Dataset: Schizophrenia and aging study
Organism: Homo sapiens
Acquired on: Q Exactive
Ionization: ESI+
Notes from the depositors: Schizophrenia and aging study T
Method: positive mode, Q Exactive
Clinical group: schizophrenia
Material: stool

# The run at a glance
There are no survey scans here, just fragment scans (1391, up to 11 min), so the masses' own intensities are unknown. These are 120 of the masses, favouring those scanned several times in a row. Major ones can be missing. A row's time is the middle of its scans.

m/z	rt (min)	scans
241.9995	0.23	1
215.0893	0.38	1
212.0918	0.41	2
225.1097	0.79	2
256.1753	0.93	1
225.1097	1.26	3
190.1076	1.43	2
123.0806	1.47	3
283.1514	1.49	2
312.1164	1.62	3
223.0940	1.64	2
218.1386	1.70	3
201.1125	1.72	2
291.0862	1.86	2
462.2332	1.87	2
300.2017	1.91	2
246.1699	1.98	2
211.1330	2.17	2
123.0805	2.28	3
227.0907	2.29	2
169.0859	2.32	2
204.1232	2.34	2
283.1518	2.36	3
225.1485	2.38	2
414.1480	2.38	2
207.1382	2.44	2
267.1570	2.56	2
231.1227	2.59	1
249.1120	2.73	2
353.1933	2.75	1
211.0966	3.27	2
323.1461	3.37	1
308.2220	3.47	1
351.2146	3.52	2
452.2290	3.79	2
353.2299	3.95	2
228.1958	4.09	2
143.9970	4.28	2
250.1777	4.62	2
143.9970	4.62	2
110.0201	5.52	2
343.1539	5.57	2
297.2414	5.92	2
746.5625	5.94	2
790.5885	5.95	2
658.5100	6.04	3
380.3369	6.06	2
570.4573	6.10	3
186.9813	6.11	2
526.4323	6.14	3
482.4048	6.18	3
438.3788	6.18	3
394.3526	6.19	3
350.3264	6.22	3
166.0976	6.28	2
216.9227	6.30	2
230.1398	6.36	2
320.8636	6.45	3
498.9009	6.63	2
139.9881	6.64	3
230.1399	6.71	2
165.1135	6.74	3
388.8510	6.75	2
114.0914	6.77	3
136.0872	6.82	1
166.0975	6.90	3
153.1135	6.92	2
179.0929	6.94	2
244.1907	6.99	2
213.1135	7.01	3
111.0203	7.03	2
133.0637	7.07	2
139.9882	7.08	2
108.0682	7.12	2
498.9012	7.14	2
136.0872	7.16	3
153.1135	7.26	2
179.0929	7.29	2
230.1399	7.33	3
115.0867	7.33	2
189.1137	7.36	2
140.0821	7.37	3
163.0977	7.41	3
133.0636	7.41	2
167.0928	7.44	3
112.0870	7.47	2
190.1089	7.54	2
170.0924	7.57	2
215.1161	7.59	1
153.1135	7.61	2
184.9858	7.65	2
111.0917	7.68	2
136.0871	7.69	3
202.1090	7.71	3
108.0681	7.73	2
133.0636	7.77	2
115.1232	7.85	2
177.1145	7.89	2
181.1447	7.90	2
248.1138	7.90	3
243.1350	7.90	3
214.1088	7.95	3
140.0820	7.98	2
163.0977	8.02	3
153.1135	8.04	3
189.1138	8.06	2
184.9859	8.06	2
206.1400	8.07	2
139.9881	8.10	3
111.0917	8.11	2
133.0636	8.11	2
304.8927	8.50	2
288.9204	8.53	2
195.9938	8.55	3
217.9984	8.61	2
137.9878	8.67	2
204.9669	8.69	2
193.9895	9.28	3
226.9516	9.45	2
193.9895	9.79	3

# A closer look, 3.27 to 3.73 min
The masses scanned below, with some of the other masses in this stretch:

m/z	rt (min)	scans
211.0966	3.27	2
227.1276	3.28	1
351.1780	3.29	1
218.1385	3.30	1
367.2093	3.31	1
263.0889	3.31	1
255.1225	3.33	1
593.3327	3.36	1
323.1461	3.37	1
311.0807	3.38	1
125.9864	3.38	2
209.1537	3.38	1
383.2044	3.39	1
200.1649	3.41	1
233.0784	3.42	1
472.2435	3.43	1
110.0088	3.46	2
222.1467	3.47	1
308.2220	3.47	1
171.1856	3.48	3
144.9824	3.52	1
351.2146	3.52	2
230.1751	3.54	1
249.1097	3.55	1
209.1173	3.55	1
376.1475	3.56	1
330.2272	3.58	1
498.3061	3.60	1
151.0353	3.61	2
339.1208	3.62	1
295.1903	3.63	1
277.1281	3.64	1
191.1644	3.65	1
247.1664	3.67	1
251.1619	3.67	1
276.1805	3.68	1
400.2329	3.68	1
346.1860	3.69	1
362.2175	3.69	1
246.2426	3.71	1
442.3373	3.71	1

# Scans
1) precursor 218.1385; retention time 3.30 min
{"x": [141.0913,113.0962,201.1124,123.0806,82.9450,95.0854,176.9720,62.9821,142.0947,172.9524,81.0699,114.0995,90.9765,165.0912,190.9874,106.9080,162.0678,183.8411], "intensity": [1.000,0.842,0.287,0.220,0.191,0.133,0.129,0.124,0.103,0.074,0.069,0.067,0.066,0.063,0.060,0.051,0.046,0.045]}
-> C10H20NO4+; most likely C10H16O4 as [M+NH4]+. No structure assigned.
Candidates for C10H16O4 [M+NH4]+, with the chance of each:
0.06 [3-(2-methylpropyl)-5-oxooxolan-2-yl] acetate, CC(=O)OC1OC(=O)CC1CC(C)C
0.05 [(2S,3S)-3-butyl-5-oxooxolan-2-yl] acetate, CCCCC1CC(=O)OC1OC(C)=O
0.04 [(2S,3R)-3-butan-2-yl-5-oxooxolan-2-yl] acetate, CCC(C)C1CC(=O)OC1OC(C)=O
0.03 methyl (2R,3R,4S)-2,3,4-trimethyl-6-oxooxane-2-carboxylate, COC(=O)C1(C)OC(=O)CC(C)C1C
0.82 something else
Assigned peaks:
81.0699 C6H9+
95.0854 C7H11+
113.0962 C7H13O+
123.0806 C8H11O+
141.0913 C8H13O2+ (C2H7NO2 lost)
165.0912 C10H13O2+ (2 H2O + NH3 lost)
201.1124 C10H17O4+ (NH3 lost)

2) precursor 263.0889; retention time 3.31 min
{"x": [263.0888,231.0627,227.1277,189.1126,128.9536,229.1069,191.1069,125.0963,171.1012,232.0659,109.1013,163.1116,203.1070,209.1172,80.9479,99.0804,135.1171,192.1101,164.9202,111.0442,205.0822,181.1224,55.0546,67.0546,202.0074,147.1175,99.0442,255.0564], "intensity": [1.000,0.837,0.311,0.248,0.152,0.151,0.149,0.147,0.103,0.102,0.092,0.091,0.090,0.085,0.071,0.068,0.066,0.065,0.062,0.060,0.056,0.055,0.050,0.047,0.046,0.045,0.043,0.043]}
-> Best ion formula, uncertain: C12H16NaO5+. This spectrum alone may not be enough to confirm it.
Assigned peaks:
55.0546 C4H7+
67.0546 C5H7+
99.0442 C5H7O2+
99.0804 C6H11O+
109.1013 C8H13+
111.0442 C6H7O2+
125.0963 C8H13O+
135.1171 C10H15+
171.1012 C9H15O3+ (C3HNaO2 lost)
231.0627 C11H12NaO4+ (CH4O lost)
263.0888 precursor

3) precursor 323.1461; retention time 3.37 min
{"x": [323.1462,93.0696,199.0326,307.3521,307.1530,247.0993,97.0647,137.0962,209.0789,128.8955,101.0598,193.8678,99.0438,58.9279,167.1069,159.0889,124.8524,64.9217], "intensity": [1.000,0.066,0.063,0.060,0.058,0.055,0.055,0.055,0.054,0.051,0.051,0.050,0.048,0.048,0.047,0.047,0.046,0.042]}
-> Best ion formula, uncertain: C15H24NaO6+. A better scan would help confirm this.

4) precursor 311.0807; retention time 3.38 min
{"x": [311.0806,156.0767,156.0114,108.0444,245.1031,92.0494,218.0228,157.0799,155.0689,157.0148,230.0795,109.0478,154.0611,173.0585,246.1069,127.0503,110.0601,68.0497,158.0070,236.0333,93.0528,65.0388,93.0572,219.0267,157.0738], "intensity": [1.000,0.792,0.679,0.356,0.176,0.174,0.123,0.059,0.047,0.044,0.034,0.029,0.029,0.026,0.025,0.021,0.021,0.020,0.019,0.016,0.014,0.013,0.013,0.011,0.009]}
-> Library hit: Sulfadimethoxine; C12H14N4O4S; [M+H]+; COc1cc(NS(=O)(=O)c2ccc(N)cc2)nc(OC)n1. The spectrum does not separate it from Sulfadoxine (COc1ncnc(NS(=O)(=O)c2ccc(N)cc2)c1OC). Compound class: Benzenoids > Benzene and substituted derivatives.
Assigned peaks:
65.0388 C5H5+
92.0494 C6H6N+
108.0444 C6H6NO+
110.0601 C6H8NO+
127.0503 C5H7N2O2+
154.0611 C6H8N3O2+
156.0114 C6H6NO2S+
156.0767 C6H10N3O2+
218.0228 C6H8N3O4S+ (C6H7N lost)
245.1031 C12H13N4O2+ (H2O2S lost)
311.0806 precursor

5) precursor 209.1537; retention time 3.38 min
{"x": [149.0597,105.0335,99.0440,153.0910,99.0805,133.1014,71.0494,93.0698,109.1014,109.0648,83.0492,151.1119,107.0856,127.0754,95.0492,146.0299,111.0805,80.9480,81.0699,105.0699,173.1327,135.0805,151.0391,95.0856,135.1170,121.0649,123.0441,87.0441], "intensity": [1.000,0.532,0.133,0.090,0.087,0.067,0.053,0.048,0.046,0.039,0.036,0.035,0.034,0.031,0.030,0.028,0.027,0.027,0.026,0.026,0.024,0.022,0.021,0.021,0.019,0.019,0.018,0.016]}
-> C13H21O2+; most likely C13H20O2 as [M+H]+. No structure assigned. Much of the strong signal is not assigned to this ion.

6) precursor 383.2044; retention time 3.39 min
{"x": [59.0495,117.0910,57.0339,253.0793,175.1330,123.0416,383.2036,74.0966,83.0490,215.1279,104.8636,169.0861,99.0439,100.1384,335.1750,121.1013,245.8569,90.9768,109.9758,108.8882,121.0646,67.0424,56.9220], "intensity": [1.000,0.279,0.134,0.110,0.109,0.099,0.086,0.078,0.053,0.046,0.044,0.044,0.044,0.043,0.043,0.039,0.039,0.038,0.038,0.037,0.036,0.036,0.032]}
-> Best ion formula, uncertain: C18H32NaO7+. Another ion of the same compound would help confirm this.
Assigned peaks:
57.0339 C3H5O+
59.0495 C3H7O+
83.0490 C5H7O+
99.0439 C5H7O2+
117.0910 C6H13O2+
123.0416 C5H8NaO2+
169.0861 C9H13O3+
175.1330 C9H19O3+
215.1279 C11H19O4+
383.2036 precursor

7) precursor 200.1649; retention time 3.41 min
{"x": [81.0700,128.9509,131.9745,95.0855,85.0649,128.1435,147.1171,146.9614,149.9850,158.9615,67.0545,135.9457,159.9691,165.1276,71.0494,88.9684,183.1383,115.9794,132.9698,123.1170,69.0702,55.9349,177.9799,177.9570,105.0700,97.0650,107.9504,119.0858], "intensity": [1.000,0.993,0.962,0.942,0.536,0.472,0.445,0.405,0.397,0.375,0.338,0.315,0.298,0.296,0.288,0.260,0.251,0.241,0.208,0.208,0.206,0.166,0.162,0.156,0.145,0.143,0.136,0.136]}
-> Ion formula C11H22NO2+; adduct and structure open.
Assigned peaks:
67.0545 C5H7+
69.0702 C5H9+
71.0494 C4H7O+
81.0700 C6H9+
85.0649 C5H9O+
95.0855 C7H11+
97.0650 C6H9O+
105.0700 C8H9+
119.0858 C9H11+
123.1170 C9H15+ (C2H7NO2 lost)
147.1171 C11H15+ (2 H2O + NH3 lost)
165.1276 C11H17O+ (H2O + NH3 lost)
183.1383 C11H19O2+ (NH3 lost)

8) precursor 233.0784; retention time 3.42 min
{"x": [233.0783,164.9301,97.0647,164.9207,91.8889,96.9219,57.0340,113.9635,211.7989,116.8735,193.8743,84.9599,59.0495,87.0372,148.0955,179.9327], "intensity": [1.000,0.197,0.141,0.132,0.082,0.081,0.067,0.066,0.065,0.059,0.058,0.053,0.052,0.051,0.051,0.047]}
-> Best ion formula, uncertain: C11H14NaO4+.

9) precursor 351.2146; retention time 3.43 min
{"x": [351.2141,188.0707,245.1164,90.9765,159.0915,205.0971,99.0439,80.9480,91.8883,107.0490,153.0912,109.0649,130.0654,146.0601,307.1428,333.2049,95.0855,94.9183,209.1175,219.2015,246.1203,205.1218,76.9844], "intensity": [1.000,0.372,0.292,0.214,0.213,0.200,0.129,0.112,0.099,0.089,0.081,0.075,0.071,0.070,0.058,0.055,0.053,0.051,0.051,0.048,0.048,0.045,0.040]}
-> Best ion formula, uncertain: C18H32NaO5+. A better scan would help confirm this. Much of the strong signal is not assigned to this ion.

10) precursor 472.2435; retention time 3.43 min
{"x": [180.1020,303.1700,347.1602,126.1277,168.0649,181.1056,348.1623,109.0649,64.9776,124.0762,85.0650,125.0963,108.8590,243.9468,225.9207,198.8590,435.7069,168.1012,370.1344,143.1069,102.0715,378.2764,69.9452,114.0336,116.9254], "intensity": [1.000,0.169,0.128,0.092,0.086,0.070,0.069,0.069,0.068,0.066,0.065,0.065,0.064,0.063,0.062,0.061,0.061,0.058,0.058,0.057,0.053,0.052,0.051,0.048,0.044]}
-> C25H34N3O6+; most likely C25H33N3O6 as [M+H]+. No structure assigned. A better scan would help confirm this.
Assigned peaks:
85.0650 C5H9O+
109.0649 C7H9O+
124.0762 C7H10NO+
125.0963 C8H13O+
126.1277 C8H16N+
143.1069 C8H15O2+
168.0649 C8H10NO3+
168.1012 C9H14NO2+
180.1020 C10H14NO2+
303.1700 C17H23N2O3+
347.1602 C18H23N2O5+

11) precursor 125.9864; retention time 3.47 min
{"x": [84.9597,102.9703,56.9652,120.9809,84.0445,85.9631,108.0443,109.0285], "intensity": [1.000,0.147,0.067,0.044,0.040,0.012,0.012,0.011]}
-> Likely calcium adduct ion: CaC3H4NO2+.

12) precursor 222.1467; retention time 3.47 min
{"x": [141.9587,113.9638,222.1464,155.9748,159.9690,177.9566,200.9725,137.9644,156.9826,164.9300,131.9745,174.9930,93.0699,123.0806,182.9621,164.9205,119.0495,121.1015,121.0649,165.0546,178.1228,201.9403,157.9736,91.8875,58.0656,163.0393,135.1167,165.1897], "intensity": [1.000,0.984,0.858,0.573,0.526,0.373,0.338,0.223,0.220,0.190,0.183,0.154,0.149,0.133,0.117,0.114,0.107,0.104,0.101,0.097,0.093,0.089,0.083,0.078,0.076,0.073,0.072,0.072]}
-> Ion formula C11H21NNaO2+; adduct and structure open. Another ion of the same compound would help confirm this. Much of the strong signal is not assigned to this ion.

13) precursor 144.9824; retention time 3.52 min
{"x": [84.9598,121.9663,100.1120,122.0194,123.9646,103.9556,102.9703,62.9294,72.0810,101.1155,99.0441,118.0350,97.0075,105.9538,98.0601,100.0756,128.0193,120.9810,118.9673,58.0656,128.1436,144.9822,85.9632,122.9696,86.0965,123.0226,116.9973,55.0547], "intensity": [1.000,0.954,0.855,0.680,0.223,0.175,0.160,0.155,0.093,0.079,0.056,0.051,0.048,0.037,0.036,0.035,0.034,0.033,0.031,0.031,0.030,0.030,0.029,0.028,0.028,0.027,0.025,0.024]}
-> Reads as inorganic or metal-containing ion.

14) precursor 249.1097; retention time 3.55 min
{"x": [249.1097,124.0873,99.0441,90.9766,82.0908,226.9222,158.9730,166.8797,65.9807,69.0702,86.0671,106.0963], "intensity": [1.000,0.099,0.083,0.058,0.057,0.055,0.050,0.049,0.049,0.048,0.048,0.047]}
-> Ion formula C12H18NaO4+; adduct and structure open. A better scan would help confirm this.

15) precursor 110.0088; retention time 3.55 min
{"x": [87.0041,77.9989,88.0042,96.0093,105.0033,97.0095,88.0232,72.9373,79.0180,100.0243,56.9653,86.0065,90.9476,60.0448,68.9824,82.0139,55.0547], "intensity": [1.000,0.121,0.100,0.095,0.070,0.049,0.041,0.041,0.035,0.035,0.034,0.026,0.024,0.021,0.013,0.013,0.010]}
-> Likely magnesium adduct ion: MgC3H4NO2+.

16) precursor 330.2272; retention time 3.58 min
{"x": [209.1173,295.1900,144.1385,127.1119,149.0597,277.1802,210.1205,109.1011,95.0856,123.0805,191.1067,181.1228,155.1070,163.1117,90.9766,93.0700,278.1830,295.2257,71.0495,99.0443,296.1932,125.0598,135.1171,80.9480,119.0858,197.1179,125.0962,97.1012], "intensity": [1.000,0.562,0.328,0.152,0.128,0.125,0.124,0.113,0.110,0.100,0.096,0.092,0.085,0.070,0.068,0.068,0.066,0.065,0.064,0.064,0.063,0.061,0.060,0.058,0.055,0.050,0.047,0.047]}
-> Ion formula C17H32NO5+; adduct and structure open.
Assigned peaks:
71.0495 C4H7O+
93.0700 C7H9+
95.0856 C7H11+
97.1012 C7H13+
99.0443 C5H7O2+
109.1011 C8H13+
119.0858 C9H11+
123.0805 C8H11O+
125.0598 C7H9O2+
125.0962 C8H13O+
127.1119 C8H15O+
135.1171 C10H15+
149.0597 C9H9O2+
155.1070 C9H15O2+
163.1117 C11H15O+
181.1228 C11H17O2+
197.1179 C11H17O3+
277.1802 C17H25O3+ (2 H2O + NH3 lost)
295.1900 C17H27O4+ (H2O + NH3 lost)

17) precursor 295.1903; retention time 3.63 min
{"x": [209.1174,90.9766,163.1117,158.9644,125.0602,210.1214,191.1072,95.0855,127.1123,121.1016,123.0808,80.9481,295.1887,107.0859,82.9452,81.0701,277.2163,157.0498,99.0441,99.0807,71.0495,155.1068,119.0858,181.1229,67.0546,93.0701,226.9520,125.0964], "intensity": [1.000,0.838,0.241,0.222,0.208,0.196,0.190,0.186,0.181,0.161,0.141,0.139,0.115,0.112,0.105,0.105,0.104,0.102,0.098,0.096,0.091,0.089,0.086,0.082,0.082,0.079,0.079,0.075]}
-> C17H27O4+; most likely C17H26O4 as [M+H]+. No structure assigned.
Assigned peaks:
67.0546 C5H7+
71.0495 C4H7O+
81.0701 C6H9+
93.0701 C7H9+
95.0855 C7H11+
99.0441 C5H7O2+
99.0807 C6H11O+
107.0859 C8H11+
119.0858 C9H11+
121.1016 C9H13+
123.0808 C8H11O+
125.0602 C7H9O2+
125.0964 C8H13O+
127.1123 C8H15O+
155.1068 C9H15O2+
157.0498 C7H9O4+
163.1117 C11H15O+
181.1229 C11H17O2+
191.1072 C12H15O2+
209.1174 C12H17O3+ (C5H10O lost)
295.1887 precursor

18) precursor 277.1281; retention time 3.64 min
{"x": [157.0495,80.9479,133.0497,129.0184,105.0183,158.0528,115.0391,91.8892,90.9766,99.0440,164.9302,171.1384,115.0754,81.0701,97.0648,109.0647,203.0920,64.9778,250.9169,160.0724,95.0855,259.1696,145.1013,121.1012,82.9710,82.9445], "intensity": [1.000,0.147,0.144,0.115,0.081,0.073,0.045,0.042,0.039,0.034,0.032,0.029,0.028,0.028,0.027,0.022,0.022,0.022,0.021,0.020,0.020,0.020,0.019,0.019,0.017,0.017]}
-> Likely Triethyl citrate, CCOC(=O)CC(O)(CC(=O)OCC)C(=O)OCC (C12H20O7, [M+H]+). Class: Carboxylic acids and derivatives.
Candidates for C12H20O7 [M+H]+, with the chance of each:
0.84 Triethyl citrate, CCOC(=O)CC(O)(CC(=O)OCC)C(=O)OCC
0.16 something else
Assigned peaks:
105.0183 C3H5O4+
115.0391 C5H7O3+
129.0184 C5H5O4+
133.0497 C5H9O4+
157.0495 C7H9O4+

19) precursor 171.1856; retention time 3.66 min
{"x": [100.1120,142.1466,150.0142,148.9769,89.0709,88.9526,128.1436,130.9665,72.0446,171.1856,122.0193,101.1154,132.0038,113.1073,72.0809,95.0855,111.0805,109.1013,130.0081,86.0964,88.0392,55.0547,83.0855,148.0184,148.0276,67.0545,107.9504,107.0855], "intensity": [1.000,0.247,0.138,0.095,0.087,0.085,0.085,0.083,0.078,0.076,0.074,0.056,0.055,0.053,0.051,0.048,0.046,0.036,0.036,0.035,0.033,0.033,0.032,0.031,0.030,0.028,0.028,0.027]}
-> C10H23N2+; most likely C10H22N2 as [M+H]+. No structure assigned.
Candidates for C10H22N2 [M+H]+, with the chance of each:
0.17 N,N,N',N'-tetraethylethene-1,2-diamine, CCN(C=CN(CC)CC)CC
0.83 something else
Assigned peaks:
72.0809 C4H10N+ (C6H13N lost)
100.1120 C6H14N+ (C4H9N lost)
113.1073 C6H13N2+ (C4H10 lost)
128.1436 C8H18N+ (C2H5N lost)
171.1856 precursor

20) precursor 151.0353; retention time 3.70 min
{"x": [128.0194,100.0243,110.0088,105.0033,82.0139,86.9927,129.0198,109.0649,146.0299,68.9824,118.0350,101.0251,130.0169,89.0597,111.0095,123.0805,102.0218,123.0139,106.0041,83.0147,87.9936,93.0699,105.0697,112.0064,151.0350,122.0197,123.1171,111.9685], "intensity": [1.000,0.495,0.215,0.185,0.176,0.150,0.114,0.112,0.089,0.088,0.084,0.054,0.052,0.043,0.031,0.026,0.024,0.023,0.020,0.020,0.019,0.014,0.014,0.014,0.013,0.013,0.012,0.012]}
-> Likely magnesium adduct ion: MgC5H7N2O2+.

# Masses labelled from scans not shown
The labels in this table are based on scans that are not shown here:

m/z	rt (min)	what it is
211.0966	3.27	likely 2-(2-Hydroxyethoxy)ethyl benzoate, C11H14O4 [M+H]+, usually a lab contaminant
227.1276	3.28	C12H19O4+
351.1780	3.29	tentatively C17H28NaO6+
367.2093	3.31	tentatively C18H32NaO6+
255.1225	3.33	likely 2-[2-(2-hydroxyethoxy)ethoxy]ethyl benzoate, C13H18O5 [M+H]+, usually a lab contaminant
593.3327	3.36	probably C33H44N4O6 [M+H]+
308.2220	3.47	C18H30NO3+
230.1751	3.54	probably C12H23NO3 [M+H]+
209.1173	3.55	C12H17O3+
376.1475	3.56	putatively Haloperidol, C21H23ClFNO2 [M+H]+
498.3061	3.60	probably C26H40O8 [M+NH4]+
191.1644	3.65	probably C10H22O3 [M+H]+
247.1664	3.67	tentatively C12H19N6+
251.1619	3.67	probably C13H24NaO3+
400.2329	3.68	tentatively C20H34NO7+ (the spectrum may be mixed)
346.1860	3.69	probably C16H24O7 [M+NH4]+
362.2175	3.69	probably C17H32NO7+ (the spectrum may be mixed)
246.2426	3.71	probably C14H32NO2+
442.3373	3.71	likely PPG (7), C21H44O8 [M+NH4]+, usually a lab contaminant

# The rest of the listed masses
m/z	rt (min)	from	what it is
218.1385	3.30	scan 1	probably C10H16O4 [M+NH4]+
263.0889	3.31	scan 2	tentatively C12H16NaO5+
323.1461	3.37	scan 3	tentatively C15H24NaO6+
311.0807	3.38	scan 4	putatively Sulfadimethoxine or an isomer, C12H14N4O4S [M+H]+, often an added standard
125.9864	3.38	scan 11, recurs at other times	probably a calcium adduct ion (perhaps background, or a peak's tail)
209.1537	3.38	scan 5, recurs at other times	probably C13H20O2 [M+H]+ (the spectrum may be mixed) (perhaps background, or a peak's tail)
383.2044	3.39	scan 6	tentatively C18H32NaO7+
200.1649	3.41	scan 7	C11H22NO2+
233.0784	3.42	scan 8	tentatively C11H14NaO4+
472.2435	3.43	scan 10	probably C25H33N3O6 [M+H]+
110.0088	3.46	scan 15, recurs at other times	probably a magnesium adduct ion (perhaps background, or a peak's tail)
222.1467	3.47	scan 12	probably C11H21NNaO2+ (the spectrum may be mixed)
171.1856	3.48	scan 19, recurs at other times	probably C10H22N2 [M+H]+ (perhaps background, or a peak's tail)
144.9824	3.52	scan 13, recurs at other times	probably an inorganic or metal-containing ion (perhaps background, or a peak's tail)
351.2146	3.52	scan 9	tentatively C18H32NaO5+ (the spectrum may be mixed)
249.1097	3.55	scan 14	probably C12H18NaO4+
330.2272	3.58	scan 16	C17H32NO5+
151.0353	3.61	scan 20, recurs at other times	probably a magnesium adduct ion (perhaps background, or a peak's tail)
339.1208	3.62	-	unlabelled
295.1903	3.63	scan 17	probably C17H26O4 [M+H]+
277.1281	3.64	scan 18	likely Triethyl citrate, C12H20O7 [M+H]+, usually a lab contaminant
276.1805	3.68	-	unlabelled